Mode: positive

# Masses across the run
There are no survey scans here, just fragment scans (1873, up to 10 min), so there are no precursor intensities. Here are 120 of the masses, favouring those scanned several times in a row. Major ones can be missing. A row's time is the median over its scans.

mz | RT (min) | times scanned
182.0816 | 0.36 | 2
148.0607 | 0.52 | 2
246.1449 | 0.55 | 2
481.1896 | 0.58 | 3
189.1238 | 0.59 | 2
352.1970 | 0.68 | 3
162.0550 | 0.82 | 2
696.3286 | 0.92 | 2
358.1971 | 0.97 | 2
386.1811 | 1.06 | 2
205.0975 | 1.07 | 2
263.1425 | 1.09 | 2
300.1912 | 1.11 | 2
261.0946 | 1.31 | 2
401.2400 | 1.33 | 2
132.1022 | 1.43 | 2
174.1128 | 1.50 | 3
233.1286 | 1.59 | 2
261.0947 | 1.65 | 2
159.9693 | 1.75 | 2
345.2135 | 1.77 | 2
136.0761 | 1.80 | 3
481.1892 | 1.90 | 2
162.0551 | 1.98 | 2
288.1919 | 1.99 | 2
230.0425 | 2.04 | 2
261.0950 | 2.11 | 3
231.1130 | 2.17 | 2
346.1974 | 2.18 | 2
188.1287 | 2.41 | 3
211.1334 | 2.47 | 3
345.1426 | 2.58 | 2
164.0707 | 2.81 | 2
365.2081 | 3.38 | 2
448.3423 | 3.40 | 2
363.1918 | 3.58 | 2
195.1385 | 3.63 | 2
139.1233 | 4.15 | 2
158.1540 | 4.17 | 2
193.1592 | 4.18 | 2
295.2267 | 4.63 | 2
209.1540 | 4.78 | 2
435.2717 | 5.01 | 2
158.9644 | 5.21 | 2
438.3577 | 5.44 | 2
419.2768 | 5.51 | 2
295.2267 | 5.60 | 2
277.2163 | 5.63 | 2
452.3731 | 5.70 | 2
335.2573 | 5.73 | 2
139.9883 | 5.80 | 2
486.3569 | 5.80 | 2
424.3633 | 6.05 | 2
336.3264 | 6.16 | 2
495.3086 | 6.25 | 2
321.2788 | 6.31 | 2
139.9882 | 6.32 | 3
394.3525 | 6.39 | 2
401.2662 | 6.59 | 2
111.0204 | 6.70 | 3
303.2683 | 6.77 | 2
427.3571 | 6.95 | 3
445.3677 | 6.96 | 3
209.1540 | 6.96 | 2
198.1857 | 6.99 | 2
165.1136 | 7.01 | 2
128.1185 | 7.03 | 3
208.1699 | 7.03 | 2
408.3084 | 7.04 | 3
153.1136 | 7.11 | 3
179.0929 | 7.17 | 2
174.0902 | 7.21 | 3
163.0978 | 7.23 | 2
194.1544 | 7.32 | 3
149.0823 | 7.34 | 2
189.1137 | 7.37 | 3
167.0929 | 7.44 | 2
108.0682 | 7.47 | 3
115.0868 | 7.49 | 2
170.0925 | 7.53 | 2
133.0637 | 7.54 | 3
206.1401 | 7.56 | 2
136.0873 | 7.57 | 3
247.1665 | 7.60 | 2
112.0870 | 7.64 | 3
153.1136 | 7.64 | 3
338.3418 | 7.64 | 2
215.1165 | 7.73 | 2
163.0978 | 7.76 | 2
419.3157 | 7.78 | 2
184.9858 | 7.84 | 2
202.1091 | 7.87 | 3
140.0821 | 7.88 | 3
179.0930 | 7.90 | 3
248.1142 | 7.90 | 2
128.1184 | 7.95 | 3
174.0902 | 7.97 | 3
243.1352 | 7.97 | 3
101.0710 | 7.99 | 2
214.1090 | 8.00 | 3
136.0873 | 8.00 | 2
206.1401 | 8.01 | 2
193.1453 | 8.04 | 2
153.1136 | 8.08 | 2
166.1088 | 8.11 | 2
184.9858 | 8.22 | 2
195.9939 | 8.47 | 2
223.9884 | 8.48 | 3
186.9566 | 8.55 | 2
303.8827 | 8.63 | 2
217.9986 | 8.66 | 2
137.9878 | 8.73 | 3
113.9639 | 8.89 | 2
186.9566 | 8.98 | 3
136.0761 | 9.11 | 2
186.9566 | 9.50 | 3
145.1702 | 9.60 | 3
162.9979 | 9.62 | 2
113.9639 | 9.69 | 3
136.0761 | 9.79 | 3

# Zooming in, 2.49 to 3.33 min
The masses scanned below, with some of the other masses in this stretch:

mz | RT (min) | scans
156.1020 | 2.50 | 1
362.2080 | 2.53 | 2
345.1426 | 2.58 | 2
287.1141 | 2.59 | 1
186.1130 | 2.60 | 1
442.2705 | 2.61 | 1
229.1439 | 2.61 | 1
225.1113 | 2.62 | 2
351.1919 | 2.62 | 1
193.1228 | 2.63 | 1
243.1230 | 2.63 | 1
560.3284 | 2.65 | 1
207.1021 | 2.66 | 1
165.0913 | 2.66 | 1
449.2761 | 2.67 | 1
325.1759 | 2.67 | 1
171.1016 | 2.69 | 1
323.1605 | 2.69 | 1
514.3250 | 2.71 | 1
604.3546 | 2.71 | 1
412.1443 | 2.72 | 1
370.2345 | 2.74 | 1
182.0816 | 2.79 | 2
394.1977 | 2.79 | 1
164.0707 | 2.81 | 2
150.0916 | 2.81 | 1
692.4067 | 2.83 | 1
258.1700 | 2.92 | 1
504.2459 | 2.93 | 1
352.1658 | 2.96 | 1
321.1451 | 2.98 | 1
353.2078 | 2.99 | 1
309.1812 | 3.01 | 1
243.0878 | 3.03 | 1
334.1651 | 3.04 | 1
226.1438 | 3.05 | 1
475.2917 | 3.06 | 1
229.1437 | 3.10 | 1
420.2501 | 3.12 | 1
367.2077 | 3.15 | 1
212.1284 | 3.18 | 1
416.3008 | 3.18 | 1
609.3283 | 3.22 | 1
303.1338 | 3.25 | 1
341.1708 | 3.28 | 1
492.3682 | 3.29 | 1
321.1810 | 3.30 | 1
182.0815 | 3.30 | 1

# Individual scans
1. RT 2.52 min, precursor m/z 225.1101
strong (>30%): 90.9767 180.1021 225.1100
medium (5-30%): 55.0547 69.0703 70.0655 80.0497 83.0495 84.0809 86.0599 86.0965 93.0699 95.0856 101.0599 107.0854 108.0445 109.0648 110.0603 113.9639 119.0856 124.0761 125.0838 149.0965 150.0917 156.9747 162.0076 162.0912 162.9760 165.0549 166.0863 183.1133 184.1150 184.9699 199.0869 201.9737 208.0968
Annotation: By mass alone: 150.0917 C9H12NO+, 107.0854 C8H11+, 101.0599 C5H9O2+, 95.0856 C7H11+, 86.0965 C5H12N+, 86.0599 C4H8NO+, 84.0809 C5H10N+, 83.0495 C5H7O+, 80.0497 C5H6N+, 70.0655 C4H8N+, 69.0703 C5H9+, 55.0547 C4H7+. Often a marker: 86.0965 (leucine or isoleucine immonium), 70.0655 (proline immonium); isomers are possible.

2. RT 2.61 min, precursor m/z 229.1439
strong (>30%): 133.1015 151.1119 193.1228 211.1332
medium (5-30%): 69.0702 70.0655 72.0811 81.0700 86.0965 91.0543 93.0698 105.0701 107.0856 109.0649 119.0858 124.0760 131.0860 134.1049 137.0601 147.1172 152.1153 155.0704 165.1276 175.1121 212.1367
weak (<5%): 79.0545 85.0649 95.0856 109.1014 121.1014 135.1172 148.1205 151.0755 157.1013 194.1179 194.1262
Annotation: Mass differences fit H2O to 211.1332, 2 H2O to 193.1228, 3 H2O to 175.1121. By mass alone: 165.1276 C11H17O+, 155.0704 C8H11O3+, 151.1119 C10H15O+, 109.0649 C7H9O+, 107.0856 C8H11+, 93.0698 C7H9+, 86.0965 C5H12N+, 81.0700 C6H9+, 72.0811 C4H10N+, 70.0655 C4H8N+, 69.0702 C5H9+. Often a marker: 86.0965 (leucine or isoleucine immonium); isomers are possible.

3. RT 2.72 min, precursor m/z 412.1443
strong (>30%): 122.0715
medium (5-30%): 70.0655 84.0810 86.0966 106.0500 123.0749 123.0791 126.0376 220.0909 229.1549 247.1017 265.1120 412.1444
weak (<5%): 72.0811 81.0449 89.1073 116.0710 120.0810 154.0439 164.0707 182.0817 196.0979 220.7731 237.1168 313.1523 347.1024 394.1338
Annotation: By mass alone: 122.0715 C6H8N3+, 106.0500 C3H8NO3+, 86.0966 C5H12N+, 84.0810 C5H10N+, 70.0655 C4H8N+. Formula candidates: C20H22N5O3S+, score 0.25.

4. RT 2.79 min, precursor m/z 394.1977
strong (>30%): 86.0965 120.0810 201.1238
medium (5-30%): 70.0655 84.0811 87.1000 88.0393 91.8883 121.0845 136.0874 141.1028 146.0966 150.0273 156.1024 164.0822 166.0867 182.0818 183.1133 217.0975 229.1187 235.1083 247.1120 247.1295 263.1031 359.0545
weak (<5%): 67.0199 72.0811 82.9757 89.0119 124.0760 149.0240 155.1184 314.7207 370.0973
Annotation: Ion C19H28N3O6+, likely [M+H]+ of C19H27N3O6; structure open.
Possible structures for C19H27N3O6 [M+H]+ (probability):
  Phe-Asp-Ile, CCC(C)C(NC(=O)C(CC(=O)O)NC(=O)C(N)Cc1ccccc1)C(=O)O, p=19%
  Phe-Asp-Leu, CC(C)CC(NC(=O)C(CC(=O)O)NC(=O)C(N)Cc1ccccc1)C(=O)O, p=13%
  none of these, p=68%
Peak formulas, by exact mass:
  263.1031: C13H15N2O4+
  247.1295: C10H19N2O5+
  247.1120: C18H15O+
  235.1083: C12H15N2O3+
  229.1187: C10H17N2O4+
  217.0975: C12H13N2O2+
  201.1238: C9H17N2O3+
  183.1133: C9H15N2O2+
  182.0818: C9H12NO3+
  166.0867: C9H12NO2+
  164.0822: C8H10N3O+
  156.1024: C8H14NO2+
  155.1184: C8H15N2O+
  149.0240: C8H5O3+
  146.0966: C10H12N+
  141.1028: C7H13N2O+
  136.0874: C7H10N3+
  124.0760: C7H10NO+
  120.0810: C8H10N+
  88.0393: C3H6NO2+
  86.0965: C5H12N+
  84.0811: C5H10N+
  72.0811: C4H10N+
  70.0655: C4H8N+

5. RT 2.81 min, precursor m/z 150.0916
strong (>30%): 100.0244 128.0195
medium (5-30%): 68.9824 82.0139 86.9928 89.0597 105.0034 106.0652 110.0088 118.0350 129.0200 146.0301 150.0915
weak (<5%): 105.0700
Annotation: Best ion formula, uncertain: C9H12NO+. Possibly formed in the source. Some main peaks are unassigned, so the spectrum may be mixed.

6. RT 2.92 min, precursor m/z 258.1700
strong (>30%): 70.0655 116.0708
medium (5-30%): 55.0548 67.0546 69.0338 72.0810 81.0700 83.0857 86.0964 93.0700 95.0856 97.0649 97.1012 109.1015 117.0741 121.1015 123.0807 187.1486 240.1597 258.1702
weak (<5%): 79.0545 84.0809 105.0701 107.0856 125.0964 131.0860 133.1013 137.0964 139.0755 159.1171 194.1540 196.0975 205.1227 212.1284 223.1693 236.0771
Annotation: Ion C13H24NO4+, likely [M+H]+ of C13H23NO4; structure open.
Possible structures for C13H23NO4 [M+H]+ (probability):
  CCCCCC(O)CC(=O)N1CCCC1C(=O)O (in silico), p=15%
  none of these, p=85%
Peak formulas, by exact mass:
  258.1702: C13H24NO4+ precursor
  240.1597: C13H22NO3+ (loss of H2O)
  196.0975: C10H14NO3+
  159.1171: C12H15+
  137.0964: C9H13O+
  133.1013: C10H13+
  125.0964: C8H13O+
  123.0807: C8H11O+
  121.1015: C9H13+
  116.0708: C5H10NO2+
  109.1015: C8H13+
  107.0856: C8H11+
  97.1012: C7H13+
  97.0649: C6H9O+
  95.0856: C7H11+
  93.0700: C7H9+
  86.0964: C5H12N+
  83.0857: C6H11+
  81.0700: C6H9+
  72.0810: C4H10N+
  70.0655: C4H8N+
  69.0338: C4H5O+
  67.0546: C5H7+
  55.0548: C4H7+

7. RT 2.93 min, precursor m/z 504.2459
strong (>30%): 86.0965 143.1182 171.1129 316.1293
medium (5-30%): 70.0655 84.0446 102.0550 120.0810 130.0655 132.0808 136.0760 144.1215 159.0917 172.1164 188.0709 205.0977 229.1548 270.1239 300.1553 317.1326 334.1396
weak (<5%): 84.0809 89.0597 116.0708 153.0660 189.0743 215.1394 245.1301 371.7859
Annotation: Ion C24H34N5O7+, likely [M+H]+ of C24H33N5O7; structure open. Class: Polypeptides.
Possible structures for C24H33N5O7 [M+H]+ (probability):
  CC(C)CC(NC(=O)CN)C(=O)NC(CCC(=O)O)C(=O)NC(Cc1c[nH]c2ccccc12)C(=O)O (in silico), p=6%
  CCC(C)C(NC(=O)CN)C(=O)NC(CCC(=O)O)C(=O)NC(Cc1c[nH]c2ccccc12)C(=O)O (in silico), p=4%
  none of these, p=90%
Peak formulas, by exact mass:
  334.1396: C16H20N3O5+
  316.1293: C16H18N3O4+
  300.1553: C13H22N3O5+
  270.1239: C15H16N3O2+
  229.1548: C11H21N2O3+
  205.0977: C11H13N2O2+
  188.0709: C11H10NO2+
  171.1129: C8H15N2O2+
  159.0917: C10H11N2+
  143.1182: C7H15N2O+
  136.0760: C8H10NO+
  132.0808: C9H10N+
  130.0655: C9H8N+
  120.0810: C8H10N+
  102.0550: C4H8NO2+
  86.0965: C5H12N+
  84.0446: C4H6NO+
  70.0655: C4H8N+

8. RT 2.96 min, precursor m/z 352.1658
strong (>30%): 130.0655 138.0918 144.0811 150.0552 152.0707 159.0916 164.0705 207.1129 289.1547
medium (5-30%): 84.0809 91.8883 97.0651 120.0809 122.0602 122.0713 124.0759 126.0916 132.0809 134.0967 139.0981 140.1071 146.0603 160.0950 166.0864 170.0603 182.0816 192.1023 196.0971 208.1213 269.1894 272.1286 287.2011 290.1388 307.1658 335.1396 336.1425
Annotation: [M+H]+ of C20H21N3O3; a weak lead is Trp-Phe, NC(Cc1c[nH]c2ccccc12)C(=O)NC(Cc1ccccc1)C(=O)O or something close to it.
Possible structures for C20H21N3O3 [M+H]+ (probability):
  Trp-Phe, NC(Cc1c[nH]c2ccccc12)C(=O)NC(Cc1ccccc1)C(=O)O, p=21%
  H-phe-trp-oh, NC(Cc1ccccc1)C(=O)NC(Cc1c[nH]c2ccccc12)C(=O)O, p=6%
  none of these, p=73%
Peak formulas, by exact mass:
  335.1396: C20H19N2O3+ (loss of NH3)
  272.1286: C16H18NO3+ (loss of C4H4N2)
  208.1213: C11H16N2O2+•
  207.1129: C11H15N2O2+
  196.0971: C10H14NO3+
  192.1023: C11H14NO2+
  182.0816: C9H12NO3+
  170.0603: C11H8NO+
  166.0864: C9H12NO2+
  164.0705: C9H10NO2+
  159.0916: C10H11N2+
  152.0707: C8H10NO2+
  150.0552: C8H8NO2+
  146.0603: C9H8NO+
  144.0811: C10H10N+
  140.1071: C8H14NO+
  138.0918: C8H12NO+
  134.0967: C9H12N+
  132.0809: C9H10N+
  130.0655: C9H8N+
  126.0916: C7H12NO+
  124.0759: C7H10NO+
  122.0713: C6H8N3+
  122.0602: C7H8NO+
  120.0809: C8H10N+
  97.0651: C6H9O+
  84.0809: C5H10N+

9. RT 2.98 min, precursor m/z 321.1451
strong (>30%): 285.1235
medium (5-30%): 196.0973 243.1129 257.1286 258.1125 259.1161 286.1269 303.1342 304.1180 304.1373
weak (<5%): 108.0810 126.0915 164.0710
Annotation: Ion C16H21N2O5+, likely [M+H]+ of C16H20N2O5; structure open.
Peak formulas, by exact mass:
  304.1180: C16H18NO5+ (loss of NH3)
  303.1342: C16H19N2O4+ (loss of H2O)
  285.1235: C16H17N2O3+ (loss of 2 H2O)
  258.1125: C15H16NO3+ (loss of CH5NO2)
  257.1286: C15H17N2O2+ (loss of CH2O2 + H2O)
  243.1129: C14H15N2O2+ (loss of C2H6O3)
  196.0973: C10H14NO3+
  108.0810: C7H10N+

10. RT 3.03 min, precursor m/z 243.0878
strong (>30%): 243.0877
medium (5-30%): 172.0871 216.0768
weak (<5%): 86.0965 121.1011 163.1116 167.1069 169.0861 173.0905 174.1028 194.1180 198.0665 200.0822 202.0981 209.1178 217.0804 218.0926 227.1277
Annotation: [M+H]+, C12H10N4O2, c1c(C)c(C)cc2nc3[nH]c(=O)[nH]c(=O)c3nc12, lumichrome [level 2].
Peak formulas, by exact mass:
  243.0877: C12H11N4O2+ precursor
  216.0768: C11H10N3O2+ (loss of HCN)
  200.0822: C11H10N3O+ (loss of HNCO)
  198.0665: C11H8N3O+ (loss of CH3NO)
  172.0871: C10H10N3+ (loss of C2HNO2)

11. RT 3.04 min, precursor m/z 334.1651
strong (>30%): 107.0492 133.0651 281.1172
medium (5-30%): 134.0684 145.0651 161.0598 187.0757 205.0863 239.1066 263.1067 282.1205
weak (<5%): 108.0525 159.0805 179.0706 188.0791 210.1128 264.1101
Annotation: Ion C18H24NO5+, likely [M+NH4]+ of C18H20O5; structure open.
Peak formulas, by exact mass:
  281.1172: C18H17O3+ (loss of 2 H2O + NH3)
  263.1067: C18H15O2+
  239.1066: C16H15O2+
  210.1128: C11H16NO3+
  205.0863: C12H13O3+
  187.0757: C12H11O2+
  161.0598: C10H9O2+
  145.0651: C10H9O+
  133.0651: C9H9O+
  107.0492: C7H7O+

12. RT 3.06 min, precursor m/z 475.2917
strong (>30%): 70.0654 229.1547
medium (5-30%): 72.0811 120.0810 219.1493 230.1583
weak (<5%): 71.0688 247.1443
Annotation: Composition C25H39N4O5+; not identified further.
Peak formulas, by exact mass:
  229.1547: C11H21N2O3+
  219.1493: C13H19N2O+
  120.0810: C8H10N+
  72.0811: C4H10N+
  70.0654: C4H8N+

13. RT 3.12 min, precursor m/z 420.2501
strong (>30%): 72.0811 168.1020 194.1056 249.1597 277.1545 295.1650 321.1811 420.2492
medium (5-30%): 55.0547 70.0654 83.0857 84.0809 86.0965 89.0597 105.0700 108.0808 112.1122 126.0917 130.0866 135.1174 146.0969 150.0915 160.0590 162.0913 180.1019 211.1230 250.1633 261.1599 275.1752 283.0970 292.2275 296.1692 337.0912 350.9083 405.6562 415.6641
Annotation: Composition C22H34N3O5+; not identified further.
Peak formulas, by exact mass:
  420.2492: C22H34N3O5+ precursor
  321.1811: C17H25N2O4+ (loss of C5H9NO)
  295.1650: C15H23N2O4+
  292.2275: C18H30NO2+
  277.1545: C15H21N2O3+
  275.1752: C16H23N2O2+
  261.1599: C15H21N2O2+
  249.1597: C14H21N2O2+
  211.1230: C14H15N2+
  194.1056: C10H14N2O2+•
  180.1019: C10H14NO2+
  168.1020: C9H14NO2+
  162.0913: C10H12NO+
  150.0915: C9H12NO+
  146.0969: C10H12N+
  135.1174: C10H15+
  130.0866: C6H12NO2+
  126.0917: C7H12NO+
  112.1122: C7H14N+
  108.0808: C7H10N+
  105.0700: C8H9+
  86.0965: C5H12N+
  84.0809: C5H10N+
  83.0857: C6H11+
  72.0811: C4H10N+
  70.0654: C4H8N+
  55.0547: C4H7+

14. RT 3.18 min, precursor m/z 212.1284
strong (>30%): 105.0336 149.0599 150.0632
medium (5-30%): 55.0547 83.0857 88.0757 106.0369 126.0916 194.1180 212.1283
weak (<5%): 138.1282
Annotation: Composition C11H18NO3+; not identified further.
Peak formulas, by exact mass:
  212.1283: C11H18NO3+ precursor
  194.1180: C11H16NO2+ (loss of H2O)
  149.0599: C9H9O2+
  105.0336: C7H5O+
  83.0857: C6H11+
  55.0547: C4H7+

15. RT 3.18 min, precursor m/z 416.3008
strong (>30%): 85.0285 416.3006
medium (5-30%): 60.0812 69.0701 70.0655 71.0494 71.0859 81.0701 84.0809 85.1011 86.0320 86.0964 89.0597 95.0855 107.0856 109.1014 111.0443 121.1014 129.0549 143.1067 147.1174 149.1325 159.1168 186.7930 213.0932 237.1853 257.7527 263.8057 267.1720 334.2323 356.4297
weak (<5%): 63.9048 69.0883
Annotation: [M+H]+ of CAR 15:1;O2, C22H41NO6 (rule-based lipid annotation).
Peak formulas, by exact mass:
  416.3006: C22H42NO6+ precursor
  237.1853: C15H25O2+
  159.1168: C12H15+
  149.1325: C11H17+
  147.1174: C11H15+
  143.1067: C8H15O2+
  129.0549: C6H9O3+
  121.1014: C9H13+
  111.0443: C6H7O2+
  109.1014: C8H13+
  107.0856: C8H11+
  95.0855: C7H11+
  86.0964: C5H12N+
  85.1011: C6H13+
  85.0285: C4H5O2+
  84.0809: C5H10N+
  81.0701: C6H9+
  71.0859: C5H11+
  71.0494: C4H7O+
  70.0655: C4H8N+
  69.0701: C5H9+
  60.0812: C3H10N+

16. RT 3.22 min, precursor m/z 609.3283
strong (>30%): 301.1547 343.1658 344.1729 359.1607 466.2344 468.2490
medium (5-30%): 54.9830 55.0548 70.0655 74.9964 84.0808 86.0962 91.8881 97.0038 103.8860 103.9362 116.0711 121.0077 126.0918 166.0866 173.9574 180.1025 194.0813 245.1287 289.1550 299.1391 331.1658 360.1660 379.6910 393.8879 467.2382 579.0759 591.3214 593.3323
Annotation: Ion C33H45N4O7+, likely [M+H]+ of C33H44N4O7; structure open.
Peak formulas, by exact mass:
  468.2490: C26H34N3O5+
  466.2344: C26H32N3O5+
  359.1607: C19H23N2O5+
  344.1729: C19H24N2O4+•
  343.1658: C19H23N2O4+
  331.1658: C18H23N2O4+
  301.1547: C17H21N2O3+
  299.1391: C17H19N2O3+
  289.1550: C16H21N2O3+
  245.1287: C14H17N2O2+
  194.0813: C10H12NO3+
  180.1025: C10H14NO2+
  166.0866: C9H12NO2+
  126.0918: C7H12NO+
  116.0711: C5H10NO2+
  97.0038: C3HN2O2+
  86.0962: C5H12N+
  84.0808: C5H10N+
  70.0655: C4H8N+
  55.0548: C4H7+

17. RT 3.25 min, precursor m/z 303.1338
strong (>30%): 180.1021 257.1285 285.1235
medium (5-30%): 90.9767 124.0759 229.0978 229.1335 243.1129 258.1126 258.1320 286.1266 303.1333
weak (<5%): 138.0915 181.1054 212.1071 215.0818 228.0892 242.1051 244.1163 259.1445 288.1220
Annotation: Composition C16H19N2O4+; not identified further.
Peak formulas, by exact mass:
  303.1333: C16H19N2O4+ precursor
  285.1235: C16H17N2O3+ (loss of H2O)
  258.1126: C15H16NO3+ (loss of CH3NO)
  257.1285: C15H17N2O2+ (loss of CH2O2)
  243.1129: C14H15N2O2+ (loss of C2H4O2)
  229.1335: C14H17N2O+ (loss of C2H2O3)
  229.0978: C13H13N2O2+ (loss of C3H6O2)
  212.1071: C14H14NO+ (loss of C2H5NO3)
  180.1021: C10H14NO2+
  138.0915: C8H12NO+
  124.0759: C7H10NO+

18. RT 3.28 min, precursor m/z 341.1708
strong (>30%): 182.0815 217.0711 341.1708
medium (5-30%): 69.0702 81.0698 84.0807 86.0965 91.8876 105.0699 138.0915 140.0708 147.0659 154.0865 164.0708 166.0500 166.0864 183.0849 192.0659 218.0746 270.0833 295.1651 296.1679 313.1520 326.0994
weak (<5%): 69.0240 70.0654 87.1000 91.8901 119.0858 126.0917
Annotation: Best ion formula, uncertain: C16H25N2O6+.
Peak formulas, by exact mass:
  341.1708: C16H25N2O6+ precursor
  295.1651: C15H23N2O4+ (loss of CH2O2)
  217.0711: C9H13O6+
  192.0659: C10H10NO3+
  182.0815: C9H12NO3+
  166.0864: C9H12NO2+
  166.0500: C8H8NO3+
  164.0708: C9H10NO2+
  154.0865: C8H12NO2+
  147.0659: C6H11O4+
  140.0708: C7H10NO2+
  138.0915: C8H12NO+
  126.0917: C7H12NO+
  119.0858: C9H11+
  105.0699: C8H9+
  86.0965: C5H12N+
  84.0807: C5H10N+
  81.0698: C6H9+
  70.0654: C4H8N+
  69.0702: C5H9+

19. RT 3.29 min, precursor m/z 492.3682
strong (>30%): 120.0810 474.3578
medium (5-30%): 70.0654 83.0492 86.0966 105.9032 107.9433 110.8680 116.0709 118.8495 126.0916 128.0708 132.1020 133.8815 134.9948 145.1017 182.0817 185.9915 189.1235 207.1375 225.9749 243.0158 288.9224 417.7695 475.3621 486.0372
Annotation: Composition C29H50NO5+; not identified further.
Peak formulas, by exact mass:
  474.3578: C29H48NO4+ (loss of H2O)
  207.1375: C13H19O2+
  182.0817: C9H12NO3+
  145.1017: C11H13+
  132.1020: C6H14NO2+
  128.0708: C6H10NO2+
  126.0916: C7H12NO+
  120.0810: C8H10N+
  116.0709: C5H10NO2+
  86.0966: C5H12N+
  83.0492: C5H7O+
  70.0654: C4H8N+

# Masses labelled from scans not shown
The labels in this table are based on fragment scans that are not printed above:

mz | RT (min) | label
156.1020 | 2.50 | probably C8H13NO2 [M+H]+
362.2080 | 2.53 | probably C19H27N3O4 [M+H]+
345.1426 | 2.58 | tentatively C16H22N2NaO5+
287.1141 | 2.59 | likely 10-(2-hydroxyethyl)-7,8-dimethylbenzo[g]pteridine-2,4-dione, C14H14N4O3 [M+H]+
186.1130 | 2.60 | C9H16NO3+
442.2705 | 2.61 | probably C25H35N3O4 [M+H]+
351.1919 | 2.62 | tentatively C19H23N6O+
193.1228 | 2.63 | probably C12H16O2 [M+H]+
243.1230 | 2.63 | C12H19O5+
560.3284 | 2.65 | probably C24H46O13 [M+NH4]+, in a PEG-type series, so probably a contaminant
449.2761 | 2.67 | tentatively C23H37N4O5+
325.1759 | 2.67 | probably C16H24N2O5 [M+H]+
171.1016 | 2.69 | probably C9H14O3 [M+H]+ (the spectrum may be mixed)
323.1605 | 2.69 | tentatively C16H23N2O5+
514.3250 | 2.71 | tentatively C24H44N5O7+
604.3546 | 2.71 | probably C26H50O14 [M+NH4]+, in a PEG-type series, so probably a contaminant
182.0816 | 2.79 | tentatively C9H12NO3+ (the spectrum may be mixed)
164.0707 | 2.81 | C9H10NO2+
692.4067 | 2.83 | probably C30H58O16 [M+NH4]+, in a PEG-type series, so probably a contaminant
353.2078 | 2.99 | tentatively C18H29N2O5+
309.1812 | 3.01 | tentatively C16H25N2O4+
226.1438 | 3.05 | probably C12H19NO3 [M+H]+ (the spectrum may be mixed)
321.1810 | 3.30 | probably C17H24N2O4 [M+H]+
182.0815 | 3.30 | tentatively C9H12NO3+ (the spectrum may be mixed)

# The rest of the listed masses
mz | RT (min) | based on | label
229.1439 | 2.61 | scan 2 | unknown
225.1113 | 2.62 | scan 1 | unknown
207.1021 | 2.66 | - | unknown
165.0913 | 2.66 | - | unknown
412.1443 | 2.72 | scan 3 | unknown
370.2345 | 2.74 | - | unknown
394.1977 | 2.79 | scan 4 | probably C19H27N3O6 [M+H]+
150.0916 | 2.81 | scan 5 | tentatively C9H12NO+ (the spectrum may be mixed)
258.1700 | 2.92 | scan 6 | probably C13H23NO4 [M+H]+
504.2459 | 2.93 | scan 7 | probably C24H33N5O7 [M+H]+
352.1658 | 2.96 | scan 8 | tentatively Trp-Phe or an isomer, C20H21N3O3 [M+H]+
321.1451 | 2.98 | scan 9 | probably C16H20N2O5 [M+H]+
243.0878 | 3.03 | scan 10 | putatively lumichrome, C12H10N4O2 [M+H]+
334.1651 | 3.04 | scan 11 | probably C18H20O5 [M+NH4]+
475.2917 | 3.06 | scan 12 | C25H39N4O5+
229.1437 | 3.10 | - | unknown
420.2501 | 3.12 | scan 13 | C22H34N3O5+
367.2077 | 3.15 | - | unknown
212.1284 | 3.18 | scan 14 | C11H18NO3+
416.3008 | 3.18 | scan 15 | CAR 15:1;O2, C22H41NO6 [M+H]+
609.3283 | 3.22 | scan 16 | probably C33H44N4O7 [M+H]+
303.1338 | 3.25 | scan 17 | C16H19N2O4+
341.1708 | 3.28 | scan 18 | tentatively C16H25N2O6+
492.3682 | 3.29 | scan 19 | C29H50NO5+